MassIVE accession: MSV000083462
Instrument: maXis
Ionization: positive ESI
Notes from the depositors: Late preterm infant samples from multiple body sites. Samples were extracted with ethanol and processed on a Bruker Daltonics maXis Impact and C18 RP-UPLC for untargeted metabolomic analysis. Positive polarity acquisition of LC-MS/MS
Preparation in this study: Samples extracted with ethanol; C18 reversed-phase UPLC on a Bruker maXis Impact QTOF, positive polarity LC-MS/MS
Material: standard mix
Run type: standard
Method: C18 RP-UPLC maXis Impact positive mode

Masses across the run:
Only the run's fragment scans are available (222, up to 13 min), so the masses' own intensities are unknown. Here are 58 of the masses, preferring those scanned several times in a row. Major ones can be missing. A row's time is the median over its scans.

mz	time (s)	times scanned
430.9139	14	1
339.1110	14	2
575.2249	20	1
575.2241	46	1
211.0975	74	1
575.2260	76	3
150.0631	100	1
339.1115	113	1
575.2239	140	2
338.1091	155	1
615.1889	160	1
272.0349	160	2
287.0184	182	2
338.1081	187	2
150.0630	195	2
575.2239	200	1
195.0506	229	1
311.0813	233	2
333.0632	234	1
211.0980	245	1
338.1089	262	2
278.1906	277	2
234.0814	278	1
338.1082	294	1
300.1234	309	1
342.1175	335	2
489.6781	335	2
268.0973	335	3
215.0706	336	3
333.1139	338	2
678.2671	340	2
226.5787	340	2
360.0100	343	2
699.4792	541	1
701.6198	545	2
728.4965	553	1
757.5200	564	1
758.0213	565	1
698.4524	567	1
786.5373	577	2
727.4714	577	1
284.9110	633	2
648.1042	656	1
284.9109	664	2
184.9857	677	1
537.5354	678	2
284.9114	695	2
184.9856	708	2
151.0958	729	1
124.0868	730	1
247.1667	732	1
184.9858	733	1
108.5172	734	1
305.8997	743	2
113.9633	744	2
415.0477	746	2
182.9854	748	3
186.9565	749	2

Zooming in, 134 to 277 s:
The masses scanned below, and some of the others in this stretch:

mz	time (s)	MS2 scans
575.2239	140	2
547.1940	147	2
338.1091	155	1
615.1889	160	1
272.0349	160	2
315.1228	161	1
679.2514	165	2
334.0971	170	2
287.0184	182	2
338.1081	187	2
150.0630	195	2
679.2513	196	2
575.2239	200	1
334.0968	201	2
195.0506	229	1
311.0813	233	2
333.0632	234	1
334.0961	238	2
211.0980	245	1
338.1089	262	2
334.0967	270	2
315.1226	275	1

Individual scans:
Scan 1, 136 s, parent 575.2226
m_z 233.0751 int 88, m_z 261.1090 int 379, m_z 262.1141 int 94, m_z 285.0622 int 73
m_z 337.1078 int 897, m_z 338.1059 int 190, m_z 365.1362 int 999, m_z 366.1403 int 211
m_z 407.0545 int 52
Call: Fragment formulas: 285.0622 C12H13O8+, 261.1090 C13H18NaO4+. C31H36NaO9+; most likely C31H36O9 as [M+Na]+. No structure assigned.

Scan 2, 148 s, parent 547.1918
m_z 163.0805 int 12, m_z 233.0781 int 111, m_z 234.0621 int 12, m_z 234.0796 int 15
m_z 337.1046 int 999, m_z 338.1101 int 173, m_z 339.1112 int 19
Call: Candidate ion formulas, none certain: C26H31N2O11+ 0.09. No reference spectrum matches.

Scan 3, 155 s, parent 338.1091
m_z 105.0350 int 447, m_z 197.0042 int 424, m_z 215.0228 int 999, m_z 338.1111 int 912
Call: Ion formula probably C18H18NaO5+. What was isolated is the M+1 isotope of that ion.

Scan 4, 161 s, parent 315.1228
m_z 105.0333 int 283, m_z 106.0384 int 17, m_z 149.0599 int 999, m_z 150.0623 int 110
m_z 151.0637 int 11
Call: Assigned ions: 149.0599 C9H9O2+, 105.0333 C7H5O+. Tentatively Diethylene glycol dibenzoate, O=C(OCCOCCOC(=O)c1ccccc1)c1ccccc1 (C18H18O5, [M+H]+).
Structure candidates for C18H18O5 [M+H]+, most likely first: Diethylene glycol dibenzoate, O=C(OCCOCCOC(=O)c1ccccc1)c1ccccc1 (0.56) | not listed (0.44)

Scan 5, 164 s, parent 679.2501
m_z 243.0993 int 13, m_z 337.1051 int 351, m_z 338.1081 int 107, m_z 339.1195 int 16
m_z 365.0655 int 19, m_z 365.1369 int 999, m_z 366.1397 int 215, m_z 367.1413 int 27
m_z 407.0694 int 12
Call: Candidate ion formulas, none certain: C29H43O18+ 0.10. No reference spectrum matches.

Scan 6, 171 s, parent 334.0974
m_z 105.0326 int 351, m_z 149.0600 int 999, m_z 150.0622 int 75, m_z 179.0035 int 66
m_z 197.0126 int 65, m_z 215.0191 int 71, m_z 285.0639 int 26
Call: Formula: undetermined. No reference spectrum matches.

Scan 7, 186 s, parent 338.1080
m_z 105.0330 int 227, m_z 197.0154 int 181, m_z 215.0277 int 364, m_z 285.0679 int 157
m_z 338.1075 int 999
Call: Ion formula probably C18H18NaO5+. What was isolated is the M+1 isotope of that ion.

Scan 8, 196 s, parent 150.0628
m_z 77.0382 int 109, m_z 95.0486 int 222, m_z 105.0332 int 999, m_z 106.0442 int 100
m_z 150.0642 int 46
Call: The ion is C9H9O2+. What was isolated is the M+1 isotope of that ion.

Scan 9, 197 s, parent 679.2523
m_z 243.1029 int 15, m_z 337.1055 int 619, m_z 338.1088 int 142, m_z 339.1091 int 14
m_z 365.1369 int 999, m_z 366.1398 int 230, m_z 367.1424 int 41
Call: Ion formula probably C38H40NaO10+. This ion alone may not settle the call.

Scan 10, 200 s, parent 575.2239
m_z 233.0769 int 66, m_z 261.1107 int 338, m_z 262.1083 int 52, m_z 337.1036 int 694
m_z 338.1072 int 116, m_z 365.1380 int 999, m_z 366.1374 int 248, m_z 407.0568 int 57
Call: Fragment formulas: 337.1036 C18H18NaO5+, 233.0769 C11H14NaO4+. C31H36NaO9+; most likely C31H36O9 as [M+Na]+. No structure assigned.

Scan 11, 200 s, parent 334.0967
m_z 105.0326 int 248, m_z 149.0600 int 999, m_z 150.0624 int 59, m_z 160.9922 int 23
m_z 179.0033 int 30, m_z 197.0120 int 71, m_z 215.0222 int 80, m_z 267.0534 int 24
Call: Formula: undetermined. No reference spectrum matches.

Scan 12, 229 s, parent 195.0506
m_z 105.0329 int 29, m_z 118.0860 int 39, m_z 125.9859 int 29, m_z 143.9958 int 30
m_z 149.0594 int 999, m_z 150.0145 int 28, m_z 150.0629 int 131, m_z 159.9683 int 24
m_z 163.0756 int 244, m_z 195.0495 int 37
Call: Candidate ion formulas, none certain: C7H7N4O3+ 0.10. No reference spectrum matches.

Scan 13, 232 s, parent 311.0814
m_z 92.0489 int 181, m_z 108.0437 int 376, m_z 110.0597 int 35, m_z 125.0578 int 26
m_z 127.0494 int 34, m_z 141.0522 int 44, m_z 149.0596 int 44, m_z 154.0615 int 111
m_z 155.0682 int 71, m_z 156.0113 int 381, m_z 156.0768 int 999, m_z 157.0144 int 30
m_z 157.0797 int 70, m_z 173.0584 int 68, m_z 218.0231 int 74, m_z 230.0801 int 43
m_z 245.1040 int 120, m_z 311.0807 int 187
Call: Assigned product ions: 156.0768 C6H10N3O2+, 156.0113 C6H6NO2S+, 108.0437 C6H6NO+. Likely Sulfadimethoxine, COc1cc(NS(=O)(=O)c2ccc(N)cc2)nc(OC)n1 (C12H14N4O4S, [M+H]+). Likely class: Benzene and substituted derivatives.
Structure candidates for C12H14N4O4S [M+H]+, most likely first: Sulfadimethoxine, COc1cc(NS(=O)(=O)c2ccc(N)cc2)nc(OC)n1 (0.79) | sulphamoprine, COc1cc(OC)nc(NS(=O)(=O)c2ccc(N)cc2)n1 (0.09) | Sulfadoxine, COc1ncnc(NS(=O)(=O)c2ccc(N)cc2)c1OC (0.05) | not listed (0.07)

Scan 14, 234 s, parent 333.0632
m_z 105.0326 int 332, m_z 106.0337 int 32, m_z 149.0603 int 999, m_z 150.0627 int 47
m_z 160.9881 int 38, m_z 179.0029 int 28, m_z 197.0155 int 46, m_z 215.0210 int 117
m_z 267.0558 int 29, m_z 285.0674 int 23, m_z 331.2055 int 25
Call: Elutes with scan 13, and together they fit one molecule, C12H14N4O4S, as [M+H]+ there and [M+Na]+ here. Likely Sulfadimethoxine, COc1cc(NS(=O)(=O)c2ccc(N)cc2)nc(OC)n1 (C12H14N4O4S, [M+Na]+). Likely class: Benzene and substituted derivatives. This ion alone may not settle the call.

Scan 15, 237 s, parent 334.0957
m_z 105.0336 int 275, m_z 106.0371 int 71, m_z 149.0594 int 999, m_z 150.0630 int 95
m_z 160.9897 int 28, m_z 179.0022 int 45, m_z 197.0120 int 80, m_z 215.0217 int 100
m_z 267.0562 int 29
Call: Formula: undetermined. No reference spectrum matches.

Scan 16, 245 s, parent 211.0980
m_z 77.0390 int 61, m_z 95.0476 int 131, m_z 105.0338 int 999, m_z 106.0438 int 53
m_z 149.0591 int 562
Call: Peaks explained: 149.0591 C9H9O2+, 105.0338 C7H5O+. [M+H]+ of C11H14O4; a weak lead is 2-(2-Hydroxyethoxy)ethyl benzoate, O=C(OCCOCCO)c1ccccc1 or something close to it. Likely class: Benzene and substituted derivatives.
Structure candidates for C11H14O4 [M+H]+, most likely first: 2-(2-Hydroxyethoxy)ethyl benzoate, O=C(OCCOCCO)c1ccccc1 (0.41) | not listed (0.59)

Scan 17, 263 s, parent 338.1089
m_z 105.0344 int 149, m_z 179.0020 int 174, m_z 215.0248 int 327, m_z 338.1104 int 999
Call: Ion formula probably C18H18NaO5+. What was isolated is the M+1 isotope of that ion.

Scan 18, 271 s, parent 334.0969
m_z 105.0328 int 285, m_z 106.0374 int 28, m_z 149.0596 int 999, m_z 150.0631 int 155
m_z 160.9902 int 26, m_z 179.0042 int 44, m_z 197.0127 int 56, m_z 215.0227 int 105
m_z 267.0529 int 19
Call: Formula: undetermined. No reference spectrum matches.

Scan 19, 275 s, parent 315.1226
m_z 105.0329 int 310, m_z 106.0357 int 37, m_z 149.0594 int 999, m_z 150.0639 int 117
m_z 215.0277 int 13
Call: Fragments: 149.0594 C9H9O2+, 105.0329 C7H5O+. Tentatively Diethylene glycol dibenzoate, O=C(OCCOCCOC(=O)c1ccccc1)c1ccccc1 (C18H18O5, [M+H]+).
Structure candidates for C18H18O5 [M+H]+, most likely first: Diethylene glycol dibenzoate, O=C(OCCOCCOC(=O)c1ccccc1)c1ccccc1 (0.56) | not listed (0.44)

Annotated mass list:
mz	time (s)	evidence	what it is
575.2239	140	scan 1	probably C31H36O9 [M+Na]+
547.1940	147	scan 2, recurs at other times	unassigned (perhaps background, or a peak's tail)
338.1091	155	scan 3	perhaps an isotope peak of C18H18NaO5+
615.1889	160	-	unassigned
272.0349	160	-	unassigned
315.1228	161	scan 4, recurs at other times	tentatively Diethylene glycol dibenzoate, C18H18O5 [M+H]+, usually a lab contaminant (perhaps background, or a peak's tail)
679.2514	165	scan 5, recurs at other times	unassigned (perhaps background, or a peak's tail)
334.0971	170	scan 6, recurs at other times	unassigned (perhaps background, or a peak's tail)
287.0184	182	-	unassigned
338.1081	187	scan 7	perhaps an isotope peak of C18H18NaO5+
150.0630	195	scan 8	perhaps an isotope peak of C9H9O2+
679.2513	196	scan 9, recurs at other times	tentatively C38H40NaO10+ (perhaps background, or a peak's tail)
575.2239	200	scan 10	probably C31H36O9 [M+Na]+
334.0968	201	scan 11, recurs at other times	unassigned (perhaps background, or a peak's tail)
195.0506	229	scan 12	unassigned
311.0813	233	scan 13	likely Sulfadimethoxine, C12H14N4O4S [M+H]+, often an added standard
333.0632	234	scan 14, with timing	probably [M+Na]+ of the molecule that gives 311.0813 (likely Sulfadimethoxine), often an added standard
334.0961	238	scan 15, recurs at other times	unassigned (perhaps background, or a peak's tail)
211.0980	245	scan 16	tentatively 2-(2-Hydroxyethoxy)ethyl benzoate or an isomer, C11H14O4 [M+H]+, usually a lab contaminant
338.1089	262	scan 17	perhaps an isotope peak of C18H18NaO5+
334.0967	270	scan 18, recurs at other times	unassigned (perhaps background, or a peak's tail)
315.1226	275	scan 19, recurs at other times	tentatively Diethylene glycol dibenzoate, C18H18O5 [M+H]+, usually a lab contaminant (perhaps background, or a peak's tail)

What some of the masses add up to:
- At 233 s, 2 masses probably come from one molecule, likely Sulfadimethoxine (C12H14N4O4S), often an added standard: 311.0813 [M+H]+ and 333.0632 [M+Na]+.